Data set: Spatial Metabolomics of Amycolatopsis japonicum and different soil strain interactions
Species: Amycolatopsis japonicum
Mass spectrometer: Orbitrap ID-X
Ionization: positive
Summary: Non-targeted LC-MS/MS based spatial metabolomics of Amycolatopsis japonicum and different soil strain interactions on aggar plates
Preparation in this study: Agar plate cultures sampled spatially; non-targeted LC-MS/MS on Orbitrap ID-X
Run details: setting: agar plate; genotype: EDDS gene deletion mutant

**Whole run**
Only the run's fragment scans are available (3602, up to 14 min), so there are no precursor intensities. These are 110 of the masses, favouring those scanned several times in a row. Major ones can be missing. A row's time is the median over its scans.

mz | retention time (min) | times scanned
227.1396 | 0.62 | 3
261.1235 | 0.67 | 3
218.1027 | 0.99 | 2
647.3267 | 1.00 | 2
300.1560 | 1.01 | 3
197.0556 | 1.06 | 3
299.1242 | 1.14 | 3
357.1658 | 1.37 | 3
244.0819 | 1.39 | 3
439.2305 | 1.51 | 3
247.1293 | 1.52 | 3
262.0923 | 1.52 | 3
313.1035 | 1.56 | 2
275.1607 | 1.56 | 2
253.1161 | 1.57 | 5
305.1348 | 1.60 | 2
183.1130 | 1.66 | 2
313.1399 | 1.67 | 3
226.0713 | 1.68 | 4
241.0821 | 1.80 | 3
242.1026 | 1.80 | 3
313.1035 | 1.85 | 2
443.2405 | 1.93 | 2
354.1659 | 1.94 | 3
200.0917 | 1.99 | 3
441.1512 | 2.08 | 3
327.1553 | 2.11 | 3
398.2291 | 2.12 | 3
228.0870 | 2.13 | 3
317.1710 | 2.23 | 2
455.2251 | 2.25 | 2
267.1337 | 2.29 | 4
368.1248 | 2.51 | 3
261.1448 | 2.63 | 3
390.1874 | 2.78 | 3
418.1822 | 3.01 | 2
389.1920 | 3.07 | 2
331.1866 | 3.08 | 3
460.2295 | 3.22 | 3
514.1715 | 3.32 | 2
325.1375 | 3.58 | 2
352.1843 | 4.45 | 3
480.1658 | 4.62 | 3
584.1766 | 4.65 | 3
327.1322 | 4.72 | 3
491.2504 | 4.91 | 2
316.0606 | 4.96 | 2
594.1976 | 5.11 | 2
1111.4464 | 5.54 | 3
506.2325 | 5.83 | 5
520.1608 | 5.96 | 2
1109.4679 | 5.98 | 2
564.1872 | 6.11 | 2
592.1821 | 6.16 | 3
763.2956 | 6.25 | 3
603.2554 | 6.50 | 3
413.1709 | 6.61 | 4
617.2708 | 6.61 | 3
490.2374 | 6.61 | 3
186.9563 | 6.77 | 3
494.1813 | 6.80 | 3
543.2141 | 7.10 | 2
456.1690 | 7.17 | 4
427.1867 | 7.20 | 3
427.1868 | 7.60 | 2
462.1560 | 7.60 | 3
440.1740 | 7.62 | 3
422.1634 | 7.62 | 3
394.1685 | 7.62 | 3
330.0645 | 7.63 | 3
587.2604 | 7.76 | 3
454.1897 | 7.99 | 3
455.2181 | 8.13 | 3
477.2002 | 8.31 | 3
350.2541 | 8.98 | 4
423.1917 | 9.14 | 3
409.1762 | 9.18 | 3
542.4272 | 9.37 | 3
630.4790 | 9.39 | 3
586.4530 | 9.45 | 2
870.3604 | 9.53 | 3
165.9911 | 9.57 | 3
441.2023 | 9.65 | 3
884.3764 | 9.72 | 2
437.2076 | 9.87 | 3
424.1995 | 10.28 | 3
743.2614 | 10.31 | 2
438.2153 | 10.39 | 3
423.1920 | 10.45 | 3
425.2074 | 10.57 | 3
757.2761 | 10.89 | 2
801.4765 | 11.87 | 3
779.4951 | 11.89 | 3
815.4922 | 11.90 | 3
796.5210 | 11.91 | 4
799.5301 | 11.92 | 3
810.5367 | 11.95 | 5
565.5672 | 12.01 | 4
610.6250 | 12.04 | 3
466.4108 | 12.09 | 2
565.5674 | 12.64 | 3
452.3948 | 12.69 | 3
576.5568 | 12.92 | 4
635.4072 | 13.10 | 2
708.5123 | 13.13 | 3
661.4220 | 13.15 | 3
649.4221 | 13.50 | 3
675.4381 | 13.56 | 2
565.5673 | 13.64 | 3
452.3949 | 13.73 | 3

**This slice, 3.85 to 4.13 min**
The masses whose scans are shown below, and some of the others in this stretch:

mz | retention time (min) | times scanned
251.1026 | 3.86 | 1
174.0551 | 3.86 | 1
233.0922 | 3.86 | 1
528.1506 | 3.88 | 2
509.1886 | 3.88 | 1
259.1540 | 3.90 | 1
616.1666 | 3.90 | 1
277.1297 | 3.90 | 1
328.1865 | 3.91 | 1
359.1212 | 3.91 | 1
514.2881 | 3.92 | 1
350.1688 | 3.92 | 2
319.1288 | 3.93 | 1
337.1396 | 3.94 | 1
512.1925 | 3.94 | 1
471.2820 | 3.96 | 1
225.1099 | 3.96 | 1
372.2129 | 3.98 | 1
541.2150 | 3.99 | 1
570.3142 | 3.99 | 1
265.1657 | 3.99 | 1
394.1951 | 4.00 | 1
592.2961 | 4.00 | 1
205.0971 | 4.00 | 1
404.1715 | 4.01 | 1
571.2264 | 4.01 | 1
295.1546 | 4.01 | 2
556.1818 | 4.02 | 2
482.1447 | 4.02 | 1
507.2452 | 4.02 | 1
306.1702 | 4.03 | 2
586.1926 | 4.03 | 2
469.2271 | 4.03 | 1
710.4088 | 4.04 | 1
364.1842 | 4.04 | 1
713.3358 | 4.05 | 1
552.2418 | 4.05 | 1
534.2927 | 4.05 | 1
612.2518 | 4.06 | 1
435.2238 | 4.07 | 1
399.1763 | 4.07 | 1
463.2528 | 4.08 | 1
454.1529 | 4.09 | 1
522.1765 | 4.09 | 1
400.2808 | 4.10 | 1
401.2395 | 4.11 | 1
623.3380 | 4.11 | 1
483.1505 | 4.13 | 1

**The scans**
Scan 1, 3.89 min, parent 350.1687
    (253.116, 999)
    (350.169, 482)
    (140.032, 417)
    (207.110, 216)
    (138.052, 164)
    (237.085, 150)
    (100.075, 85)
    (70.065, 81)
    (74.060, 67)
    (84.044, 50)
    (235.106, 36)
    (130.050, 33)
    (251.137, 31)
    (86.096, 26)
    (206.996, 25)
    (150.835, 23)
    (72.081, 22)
Likely formula C15H25N3O5 ([M+Na]+, ion C15H25N3NaO5+).
Peak assignments:
- 70.065 = C4H8N+
- 74.060 = C3H8NO+
- 84.044 = C4H6NO+
- 100.075 = C5H10NO+
- 138.052 = C5H9NNaO2+
- 140.032 = C4H7NNaO3+
- 207.110 = C9H16N2NaO2+ (loss of C6H9NO3)
- 237.085 = C9H14N2NaO4+ (loss of C6H11NO)
- 253.116 = C10H18N2NaO4+ (loss of C5H7NO)
- 350.169 = C15H25N3NaO5+ precursor

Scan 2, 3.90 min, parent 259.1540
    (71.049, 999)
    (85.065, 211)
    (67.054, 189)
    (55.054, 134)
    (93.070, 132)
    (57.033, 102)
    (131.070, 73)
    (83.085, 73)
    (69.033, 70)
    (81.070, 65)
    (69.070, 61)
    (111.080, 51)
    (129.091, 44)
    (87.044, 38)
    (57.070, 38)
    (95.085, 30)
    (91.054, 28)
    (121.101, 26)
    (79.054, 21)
Likely formula C13H22O5 ([M+H]+, ion C13H23O5+).
Peak assignments:
- 55.054 = C4H7+
- 57.033 = C3H5O+
- 67.054 = C5H7+ (loss of C8H16O5)
- 69.033 = C4H5O+ (loss of C9H18O4)
- 69.070 = C5H9+ (loss of C8H14O5)
- 71.049 = C4H7O+ (loss of C9H16O4)
- 81.070 = C6H9+ (loss of C7H14O5)
- 83.085 = C6H11+ (loss of C7H12O5)
- 85.065 = C5H9O+ (loss of C8H14O4)
- 93.070 = C7H9+ (loss of C6H14O5)
- 111.080 = C7H11O+ (loss of C6H12O4)
- 129.091 = C7H13O2+ (loss of C6H10O3)
- 131.070 = C6H11O3+ (loss of C7H12O2)

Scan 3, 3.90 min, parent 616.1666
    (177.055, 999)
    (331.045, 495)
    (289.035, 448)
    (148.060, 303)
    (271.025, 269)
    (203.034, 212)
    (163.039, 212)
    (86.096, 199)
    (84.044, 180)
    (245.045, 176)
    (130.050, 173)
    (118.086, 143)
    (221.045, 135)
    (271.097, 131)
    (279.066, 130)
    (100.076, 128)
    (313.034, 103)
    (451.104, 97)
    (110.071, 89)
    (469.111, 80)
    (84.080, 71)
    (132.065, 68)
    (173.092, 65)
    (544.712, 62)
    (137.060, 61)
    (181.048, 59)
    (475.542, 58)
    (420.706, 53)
Low-mass fragments fit 173.092 C7H13N2O3+, 148.060 C5H10NO4+, 132.065 C5H10NO3+, 130.050 C5H8NO3+, 118.086 C5H12NO2+, 110.071 C5H8N3+, 100.076 C5H10NO+, 86.096 C5H12N+, 84.080 C5H10N+, 84.044 C4H6NO+.

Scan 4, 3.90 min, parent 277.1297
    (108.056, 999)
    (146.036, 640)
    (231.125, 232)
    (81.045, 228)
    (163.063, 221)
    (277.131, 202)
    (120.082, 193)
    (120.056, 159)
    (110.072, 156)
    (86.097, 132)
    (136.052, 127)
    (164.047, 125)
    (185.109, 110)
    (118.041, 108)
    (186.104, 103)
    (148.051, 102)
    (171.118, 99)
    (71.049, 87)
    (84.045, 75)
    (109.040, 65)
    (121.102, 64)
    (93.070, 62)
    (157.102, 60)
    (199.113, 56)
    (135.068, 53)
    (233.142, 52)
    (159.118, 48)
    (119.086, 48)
Likely formula C13H16N4O3 ([M+H]+, ion C13H17N4O3+). Likely class: Carboxylic acids and derivatives.
Peak assignments:
- 71.049 = C4H7O+
- 81.045 = C4H5N2+ (loss of C9H12N2O3)
- 84.045 = C4H6NO+ (loss of C9H11N3O2)
- 86.097 = C5H12N+ (loss of C8H5N3O3)
- 93.070 = C7H9+ (loss of C6H8N4O3)
- 108.056 = C5H6N3+ (loss of C8H11NO3)
- 109.040 = C5H5N2O+ (loss of C8H12N2O2)
- 110.072 = C5H8N3+ (loss of C8H9NO3)
- 118.041 = C6H4N3+ (loss of C7H13NO3)
- 119.086 = C9H11+ (loss of C4H6N4O3)
- 120.056 = C6H6N3+ (loss of C7H11NO3)
- 120.082 = C8H10N+ (loss of C5H7N3O3)
- 121.102 = C9H13+ (loss of C4H4N4O3)
- 136.052 = C8H8O2+•
- 146.036 = C9H6O2+•
- 163.063 = C9H9NO2+•
- 164.047 = C9H8O3+•
- 277.131 = C13H17N4O3+ precursor

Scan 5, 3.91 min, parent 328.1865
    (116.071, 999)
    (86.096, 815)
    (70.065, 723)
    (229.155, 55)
Comes out with scan 1, and together they fit one molecule, C15H25N3O5, as [M+Na]+ there and [M+H]+ here. The ion is then C15H26N3O5+.
Peak assignments:
- 70.065 = C4H8N+
- 86.096 = C5H12N+
- 116.071 = C5H10NO2+
- 229.155 = C11H21N2O3+ (loss of C4H5NO2)

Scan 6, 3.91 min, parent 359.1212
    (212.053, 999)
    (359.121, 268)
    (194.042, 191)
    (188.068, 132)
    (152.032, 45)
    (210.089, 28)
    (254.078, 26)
Likely formula C16H20N2O6 ([M+Na]+, ion C16H20N2NaO6+). Likely class: Carboxylic acids and derivatives. This ion alone may not settle the call.
Peak assignments:
- 152.032 = C5H7NNaO3+
- 188.068 = C9H11NNaO2+ (loss of C7H9NO4)
- 194.042 = C7H9NNaO4+ (loss of C9H11NO2)
- 212.053 = C7H11NNaO5+ (loss of C9H9NO)
- 359.121 = C16H20N2NaO6+ precursor

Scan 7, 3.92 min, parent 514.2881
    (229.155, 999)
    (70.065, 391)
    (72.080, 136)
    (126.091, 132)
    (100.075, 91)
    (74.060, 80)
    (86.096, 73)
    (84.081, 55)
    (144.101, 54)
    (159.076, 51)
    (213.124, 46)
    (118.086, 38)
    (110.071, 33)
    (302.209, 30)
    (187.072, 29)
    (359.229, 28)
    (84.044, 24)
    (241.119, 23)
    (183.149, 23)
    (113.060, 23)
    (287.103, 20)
Likely formula C23H39N5O8 ([M+H]+, ion C23H40N5O8+).
Peak assignments:
- 70.065 = C4H8N+
- 72.080 = C4H10N+
- 74.060 = C3H8NO+
- 84.081 = C5H10N+
- 86.096 = C5H12N+
- 100.075 = C5H10NO+
- 126.091 = C7H12NO+
- 144.101 = C7H14NO2+
- 159.076 = C6H11N2O3+
- 213.124 = C10H17N2O3+
- 229.155 = C11H21N2O3+

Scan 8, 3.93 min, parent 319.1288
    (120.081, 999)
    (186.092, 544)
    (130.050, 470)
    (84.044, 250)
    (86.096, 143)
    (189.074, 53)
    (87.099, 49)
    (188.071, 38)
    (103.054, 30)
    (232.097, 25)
Composition C16H19N2O5+; not identified further.
Peak assignments:
- 84.044 = C4H6NO+
- 86.096 = C5H12N+
- 120.081 = C8H10N+ (loss of C8H9NO5)
- 130.050 = C5H8NO3+ (loss of C11H11NO2)
- 186.092 = C12H12NO+ (loss of C4H7NO4)
Chance of each structure:
- CC(=O)NC(CCC(=O)NC(Cc1ccccc1)C(=O)O)C(=O)O as [M+H-H2O]+ (in silico), p=0.13
- CC(=O)NC(Cc1ccccc1)C(=O)NC(CCC(=O)O)C(=O)O as [M+H-H2O]+, p=0.07
- CC(=O)NC(Cc1ccccc1)C(=O)N1C(=O)CCC1C(=O)O as [M+H]+ (in silico), p=0.04
- none of these, p=0.76

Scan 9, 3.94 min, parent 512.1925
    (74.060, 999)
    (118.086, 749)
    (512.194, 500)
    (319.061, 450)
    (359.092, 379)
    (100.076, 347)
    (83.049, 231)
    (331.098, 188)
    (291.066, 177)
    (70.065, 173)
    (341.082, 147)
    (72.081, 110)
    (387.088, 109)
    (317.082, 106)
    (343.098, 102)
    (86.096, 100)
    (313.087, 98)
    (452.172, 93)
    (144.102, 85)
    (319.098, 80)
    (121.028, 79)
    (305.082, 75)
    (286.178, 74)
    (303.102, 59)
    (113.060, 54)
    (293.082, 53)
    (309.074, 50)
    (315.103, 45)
Ion formula probably C27H30NO9+. Likely class: Anthracyclines.
Peak assignments:
- 70.065 = C4H8N+
- 72.081 = C4H10N+
- 74.060 = C3H8NO+
- 83.049 = C5H7O+
- 86.096 = C5H12N+
- 100.076 = C5H10NO+
- 113.060 = C6H9O2+
- 118.086 = C5H12NO2+
- 121.028 = C7H5O2+
- 144.102 = C7H14NO2+
- 291.066 = C18H11O4+
- 303.102 = C20H15O3+
- 319.061 = C19H11O5+ (loss of C8H19NO4)
- 331.098 = C24H13NO+•
- 452.172 = C25H26NO7+ (loss of C2H4O2)
- 512.194 = C27H30NO9+ precursor
Chance of each structure for C27H29NO9 [M+H]+:
- COC1C(N)CC(OC2CC(O)(C(C)=O)Cc3c(O)c4c(c(O)c32)C(=O)c2ccccc2C4=O)OC1C, p=0.20
- CNC1CC(OC2CC(O)(C(C)=O)Cc3c(O)c4c(c(O)c32)C(=O)c2ccccc2C4=O)OC(C)C1O, p=0.04
- none of these, p=0.76

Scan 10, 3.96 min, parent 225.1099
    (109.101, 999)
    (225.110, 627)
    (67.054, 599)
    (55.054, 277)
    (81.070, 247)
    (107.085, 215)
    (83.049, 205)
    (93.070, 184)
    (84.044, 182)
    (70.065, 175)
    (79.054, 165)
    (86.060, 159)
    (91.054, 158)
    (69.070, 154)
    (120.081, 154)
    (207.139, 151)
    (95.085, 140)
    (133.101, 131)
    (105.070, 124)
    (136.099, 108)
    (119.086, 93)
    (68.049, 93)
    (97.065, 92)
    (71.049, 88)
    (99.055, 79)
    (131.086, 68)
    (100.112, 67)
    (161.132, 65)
Low-mass fragments fit 120.081 C8H10N+, 109.101 C8H13+, 97.065 C6H9O+, 95.085 C7H11+, 93.070 C7H9+, 86.060 C4H8NO+, 83.049 C5H7O+, 81.070 C6H9+, 79.054 C6H7+, 71.049 C4H7O+, 70.065 C4H8N+, 69.070 C5H9+, 68.049 C4H6N+, 67.054 C5H7+, 55.054 C4H7+.

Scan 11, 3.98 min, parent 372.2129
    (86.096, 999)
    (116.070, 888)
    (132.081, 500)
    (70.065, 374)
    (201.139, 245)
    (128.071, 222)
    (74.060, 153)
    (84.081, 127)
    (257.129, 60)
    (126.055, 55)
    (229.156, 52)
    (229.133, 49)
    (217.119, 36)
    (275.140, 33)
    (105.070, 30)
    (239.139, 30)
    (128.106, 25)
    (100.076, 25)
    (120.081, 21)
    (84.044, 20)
Likely formula C17H29N3O6 ([M+H]+, ion C17H30N3O6+).
Peak assignments:
- 70.065 = C4H8N+
- 74.060 = C3H8NO+
- 84.081 = C5H10N+
- 86.096 = C5H12N+
- 116.070 = C5H10NO2+
- 126.055 = C6H8NO2+
- 128.071 = C6H10NO2+
- 132.081 = C9H10N+
- 201.139 = C13H17N2+
- 229.133 = C14H17N2O+
- 257.129 = C15H17N2O2+

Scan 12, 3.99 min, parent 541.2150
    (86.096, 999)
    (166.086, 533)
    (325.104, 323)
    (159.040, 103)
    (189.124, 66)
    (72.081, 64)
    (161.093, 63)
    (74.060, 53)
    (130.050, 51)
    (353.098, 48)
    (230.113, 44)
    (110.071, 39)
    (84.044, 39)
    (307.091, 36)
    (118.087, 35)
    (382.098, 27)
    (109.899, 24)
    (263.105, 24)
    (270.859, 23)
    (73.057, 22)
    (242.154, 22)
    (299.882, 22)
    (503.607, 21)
Low-mass fragments fit 166.086 C9H12NO2+, 86.096 C5H12N+, 74.060 C3H8NO+, 72.081 C4H10N+.

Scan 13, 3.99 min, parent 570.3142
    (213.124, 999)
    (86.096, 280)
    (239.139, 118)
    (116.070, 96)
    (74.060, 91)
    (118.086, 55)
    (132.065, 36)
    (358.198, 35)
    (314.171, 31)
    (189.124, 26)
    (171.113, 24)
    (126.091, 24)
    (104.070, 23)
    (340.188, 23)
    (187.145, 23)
Ion formula probably C26H44N5O9+. This ion alone may not settle the call.
Peak assignments:
- 74.060 = C3H8NO+
- 86.096 = C5H12N+
- 116.070 = C5H10NO2+
- 118.086 = C5H12NO2+
- 213.124 = C10H17N2O3+
- 239.139 = C12H19N2O3+

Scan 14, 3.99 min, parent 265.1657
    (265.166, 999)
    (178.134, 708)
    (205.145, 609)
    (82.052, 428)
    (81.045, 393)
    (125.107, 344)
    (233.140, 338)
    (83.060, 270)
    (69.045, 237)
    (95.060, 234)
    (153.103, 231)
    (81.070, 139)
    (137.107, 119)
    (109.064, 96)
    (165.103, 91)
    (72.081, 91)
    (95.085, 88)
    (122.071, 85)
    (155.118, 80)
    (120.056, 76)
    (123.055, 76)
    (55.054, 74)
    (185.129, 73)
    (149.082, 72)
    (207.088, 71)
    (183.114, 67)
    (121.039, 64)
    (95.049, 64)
Precursor loses CH4O to 233.140, C2H4O2 to 205.145. Ranked ion formulas (unconfirmed): C13H21N4O2+, score 0.53. If C13H21N4O2+: fragment formulas: 233.140 C12H17N4O+, 207.088 C9H11N4O2+, 205.145 C11H17N4+, 185.129 C9H17N2O2+, 178.134 C10H16N3+, 165.103 C9H13N2O+, 155.118 C8H15N2O+, 153.103 C8H13N2O+, 149.082 C7H9N4+, 137.107 C8H13N2+, 125.107 C7H13N2+, 123.055 C6H7N2O+, 122.071 C6H8N3+, 121.039 C6H5N2O+, 120.056 C6H6N3+, 109.064 C7H9O+, 95.085 C7H11+, 95.060 C5H7N2+, 95.049 C6H7O+, 83.060 C4H7N2+, 81.070 C6H9+, 81.045 C4H5N2+, 72.081 C4H10N+, 69.045 C3H5N2+, 55.054 C4H7+.

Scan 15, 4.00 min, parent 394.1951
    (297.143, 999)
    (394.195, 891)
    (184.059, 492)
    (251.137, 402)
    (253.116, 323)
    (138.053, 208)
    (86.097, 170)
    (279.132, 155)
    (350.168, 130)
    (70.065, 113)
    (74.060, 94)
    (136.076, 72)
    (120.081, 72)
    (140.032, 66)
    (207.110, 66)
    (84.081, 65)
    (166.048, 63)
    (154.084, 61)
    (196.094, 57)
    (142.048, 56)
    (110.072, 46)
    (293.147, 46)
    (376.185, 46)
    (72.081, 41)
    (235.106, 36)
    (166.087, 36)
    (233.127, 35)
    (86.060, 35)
Elutes with scan 11, and together they fit one molecule, C17H29N3O6, as [M+H]+ there and [M+Na]+ here. That would make the ion C17H29N3NaO6+.
Peak assignments:
- 70.065 = C4H8N+
- 72.081 = C4H10N+
- 74.060 = C3H8NO+
- 84.081 = C5H10N+
- 86.097 = C5H12N+
- 110.072 = C5H8N3+
- 120.081 = C8H10N+
- 136.076 = C8H10NO+
- 138.053 = C5H9NNaO2+
- 140.032 = C4H7NNaO3+
- 142.048 = C4H9NNaO3+
- 154.084 = C6H13NNaO2+
- 166.048 = C6H9NNaO3+
- 184.059 = C6H11NNaO4+
- 196.094 = C8H15NNaO3+ (loss of C9H14N2O3)
- 207.110 = C9H16N2NaO2+ (loss of C8H13NO4)
- 251.137 = C11H20N2NaO3+ (loss of C6H9NO3)
- 253.116 = C10H18N2NaO4+ (loss of C7H11NO2)
- 279.132 = C12H20N2NaO4+ (loss of C5H9NO2)
- 293.147 = C13H22N2NaO4+ (loss of C4H7NO2)
- 297.143 = C12H22N2NaO5+ (loss of C5H7NO)
- 350.168 = C15H25N3NaO5+ (loss of C2H4O)
- 376.185 = C17H27N3NaO5+ (loss of H2O)
- 394.195 = C17H29N3NaO6+ precursor

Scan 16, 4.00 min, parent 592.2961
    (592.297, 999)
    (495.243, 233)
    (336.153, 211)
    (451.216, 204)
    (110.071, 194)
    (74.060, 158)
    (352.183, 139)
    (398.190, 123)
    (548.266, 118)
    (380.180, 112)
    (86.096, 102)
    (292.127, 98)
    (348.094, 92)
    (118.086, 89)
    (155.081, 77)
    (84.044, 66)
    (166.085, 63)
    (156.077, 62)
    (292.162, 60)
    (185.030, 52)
Low-mass fragments fit 155.081 C7H11N2O2+, 118.086 C5H12NO2+, 110.071 C5H8N3+, 86.096 C5H12N+, 84.044 C4H6NO+, 74.060 C3H8NO+.

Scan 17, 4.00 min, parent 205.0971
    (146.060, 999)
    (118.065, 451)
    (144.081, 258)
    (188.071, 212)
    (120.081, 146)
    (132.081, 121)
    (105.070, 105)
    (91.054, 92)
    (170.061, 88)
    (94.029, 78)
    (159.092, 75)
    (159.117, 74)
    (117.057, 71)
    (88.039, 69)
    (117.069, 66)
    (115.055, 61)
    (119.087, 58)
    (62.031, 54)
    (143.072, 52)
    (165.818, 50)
Likely formula C11H12N2O2 ([M+H]+, ion C11H13N2O2+). Likely class: Indoles and derivatives.
Peak assignments:
- 88.039 = C3H6NO2+ (loss of C8H7N)
- 91.054 = C7H7+ (loss of C4H6N2O2)
- 94.029 = C5H4NO+ (loss of C6H9NO)
- 105.070 = C8H9+ (loss of C3H4N2O2)
- 115.055 = C9H7+ (loss of C2H6N2O2)
- 117.069 = C9H9+ (loss of C2H4N2O2)
- 118.065 = C8H8N+ (loss of C3H5NO2)
- 120.081 = C8H10N+ (loss of C3H3NO2)
- 132.081 = C9H10N+ (loss of C2H3NO2)
- 144.081 = C10H10N+ (loss of CH3NO2)
- 146.060 = C9H8NO+ (loss of C2H5NO)
- 159.092 = C10H11N2+ (loss of CH2O2)
- 188.071 = C11H10NO2+ (loss of NH3)

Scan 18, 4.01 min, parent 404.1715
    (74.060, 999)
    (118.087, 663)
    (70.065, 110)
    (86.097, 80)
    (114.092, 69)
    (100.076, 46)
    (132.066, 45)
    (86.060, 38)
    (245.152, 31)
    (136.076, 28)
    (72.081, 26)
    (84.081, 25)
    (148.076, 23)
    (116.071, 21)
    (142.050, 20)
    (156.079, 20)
Low-mass fragments fit 86.097 C5H12N+, 74.060 C3H8NO+, 70.065 C4H8N+.

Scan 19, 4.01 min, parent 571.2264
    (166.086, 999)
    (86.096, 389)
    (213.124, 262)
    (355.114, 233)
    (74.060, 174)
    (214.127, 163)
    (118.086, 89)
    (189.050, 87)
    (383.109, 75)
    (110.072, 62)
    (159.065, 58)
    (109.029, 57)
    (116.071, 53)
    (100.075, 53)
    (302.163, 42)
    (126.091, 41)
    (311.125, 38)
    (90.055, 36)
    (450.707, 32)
Low-mass fragments fit 166.086 C9H12NO2+, 159.065 C7H11O4+, 118.086 C5H12NO2+, 116.071 C5H10NO2+, 110.072 C5H8N3+, 109.029 C6H5O2+, 100.075 C5H10NO+, 86.096 C5H12N+, 74.060 C3H8NO+.

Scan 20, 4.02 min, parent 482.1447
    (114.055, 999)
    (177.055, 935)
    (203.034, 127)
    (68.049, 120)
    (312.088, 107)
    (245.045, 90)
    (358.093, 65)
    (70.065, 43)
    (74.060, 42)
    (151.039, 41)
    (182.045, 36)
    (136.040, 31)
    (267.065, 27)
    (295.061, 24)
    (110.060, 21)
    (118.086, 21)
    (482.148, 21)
Low-mass fragments fit 114.055 C5H8NO2+, 68.049 C4H6N+.

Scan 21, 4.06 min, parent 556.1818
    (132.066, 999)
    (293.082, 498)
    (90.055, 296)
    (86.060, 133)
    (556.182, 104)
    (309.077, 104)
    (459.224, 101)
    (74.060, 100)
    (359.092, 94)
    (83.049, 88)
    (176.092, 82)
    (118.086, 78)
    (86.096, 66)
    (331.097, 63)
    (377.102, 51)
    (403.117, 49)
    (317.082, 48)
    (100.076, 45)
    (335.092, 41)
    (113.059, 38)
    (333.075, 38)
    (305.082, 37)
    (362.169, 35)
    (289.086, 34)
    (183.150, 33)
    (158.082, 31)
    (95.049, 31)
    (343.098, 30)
Low-mass fragments fit 132.066 C5H10NO3+, 118.086 C5H12NO2+, 90.055 C3H8NO2+, 86.096 C5H12N+, 86.060 C4H8NO+, 83.049 C5H7O+, 74.060 C3H8NO+.

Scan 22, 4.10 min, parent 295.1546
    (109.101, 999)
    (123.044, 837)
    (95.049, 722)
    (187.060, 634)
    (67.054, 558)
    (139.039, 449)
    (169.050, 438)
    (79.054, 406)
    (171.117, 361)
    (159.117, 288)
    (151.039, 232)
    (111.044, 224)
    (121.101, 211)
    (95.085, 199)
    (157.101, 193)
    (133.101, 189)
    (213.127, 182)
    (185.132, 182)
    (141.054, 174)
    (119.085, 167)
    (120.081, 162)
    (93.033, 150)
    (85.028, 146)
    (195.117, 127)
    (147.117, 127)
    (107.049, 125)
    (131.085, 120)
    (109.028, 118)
Precursor loses C6H10O5 to 133.101. Ranked ion formulas (unconfirmed): C16H23O5+, score 0.88. Top candidate: [M+H]+ of C16H22O5. If C16H23O5+: fragment formulas: 213.127 C15H17O+, 195.117 C15H15+, 187.060 C8H11O5+, 185.132 C14H17+, 171.117 C13H15+, 169.050 C8H9O4+, 159.117 C12H15+, 157.101 C12H13+, 151.039 C8H7O3+, 147.117 C11H15+, 141.054 C7H9O3+, 139.039 C7H7O3+, 133.101 C10H13+, 131.085 C10H11+, 123.044 C7H7O2+, 121.101 C9H13+, 119.085 C9H11+, 111.044 C6H7O2+, 109.101 C8H13+, 109.028 C6H5O2+, 107.049 C7H7O+, 95.085 C7H11+, 95.049 C6H7O+, 93.033 C6H5O+, 85.028 C4H5O2+, 79.054 C6H7+, 67.054 C5H7+.

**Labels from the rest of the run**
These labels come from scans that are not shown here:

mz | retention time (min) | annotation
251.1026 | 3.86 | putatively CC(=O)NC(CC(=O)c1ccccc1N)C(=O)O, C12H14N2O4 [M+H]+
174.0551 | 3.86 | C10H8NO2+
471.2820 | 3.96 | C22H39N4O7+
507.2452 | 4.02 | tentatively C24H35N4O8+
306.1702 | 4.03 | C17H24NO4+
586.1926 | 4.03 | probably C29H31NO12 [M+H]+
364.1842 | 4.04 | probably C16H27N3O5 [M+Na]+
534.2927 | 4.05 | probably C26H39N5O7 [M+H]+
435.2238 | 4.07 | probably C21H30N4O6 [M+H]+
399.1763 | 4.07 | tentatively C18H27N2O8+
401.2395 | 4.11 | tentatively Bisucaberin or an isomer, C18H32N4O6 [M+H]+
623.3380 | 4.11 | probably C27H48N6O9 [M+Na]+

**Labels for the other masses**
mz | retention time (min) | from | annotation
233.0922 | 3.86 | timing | probably [M+H-H2O]+ of the molecule that gives 251.1026 (putatively CC(=O)NC(CC(=O)c1ccccc1N)C(=O)O)
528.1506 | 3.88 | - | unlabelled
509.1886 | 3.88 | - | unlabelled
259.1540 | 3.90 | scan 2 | probably C13H22O5 [M+H]+
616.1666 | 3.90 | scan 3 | unlabelled
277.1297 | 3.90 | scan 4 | probably C13H16N4O3 [M+H]+
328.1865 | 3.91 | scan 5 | probably C15H25N3O5 [M+H]+
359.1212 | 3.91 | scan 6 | probably C16H20N2O6 [M+Na]+
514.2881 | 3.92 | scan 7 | probably C23H39N5O8 [M+H]+
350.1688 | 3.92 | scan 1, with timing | probably [M+Na]+ of the molecule that gives 328.1865 (C15H25N3O5)
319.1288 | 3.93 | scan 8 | C16H19N2O5+
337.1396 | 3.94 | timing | probably [M+H]+ of the molecule that gives 359.1212 (C16H20N2O6)
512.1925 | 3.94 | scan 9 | tentatively C27H30NO9+
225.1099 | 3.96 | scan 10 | unlabelled
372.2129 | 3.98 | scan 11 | probably C17H29N3O6 [M+H]+
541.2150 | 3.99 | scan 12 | unlabelled
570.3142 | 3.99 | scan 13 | tentatively C26H44N5O9+
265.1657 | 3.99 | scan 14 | unlabelled
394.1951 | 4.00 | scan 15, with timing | probably [M+Na]+ of the molecule that gives 372.2129 (C17H29N3O6)
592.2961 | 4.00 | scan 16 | unlabelled
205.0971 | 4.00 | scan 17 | probably C11H12N2O2 [M+H]+
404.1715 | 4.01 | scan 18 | unlabelled
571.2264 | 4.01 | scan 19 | unlabelled
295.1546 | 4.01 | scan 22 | unlabelled
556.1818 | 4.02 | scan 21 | unlabelled
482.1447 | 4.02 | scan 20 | unlabelled
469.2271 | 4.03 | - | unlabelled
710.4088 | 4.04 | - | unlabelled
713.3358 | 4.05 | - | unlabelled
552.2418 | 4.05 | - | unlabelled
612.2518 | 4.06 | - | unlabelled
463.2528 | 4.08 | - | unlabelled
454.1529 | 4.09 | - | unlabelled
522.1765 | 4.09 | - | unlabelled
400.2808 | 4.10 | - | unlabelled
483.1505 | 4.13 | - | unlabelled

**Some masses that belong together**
- At 3.86 min, 2 masses probably come from one molecule, putatively CC(=O)NC(CC(=O)c1ccccc1N)C(=O)O (C12H14N2O4): 251.1026 [M+H]+ and 233.0922 [M+H-H2O]+.
- At 3.91 min, 2 masses probably come from one molecule, C15H25N3O5: 328.1865 [M+H]+ and 350.1688 [M+Na]+.
- At 3.91 min, 2 masses probably come from one molecule, C16H20N2O6: 359.1212 [M+Na]+ and 337.1396 [M+H]+.
- At 3.98 min, 2 masses probably come from one molecule, C17H29N3O6: 372.2129 [M+H]+ and 394.1951 [M+Na]+.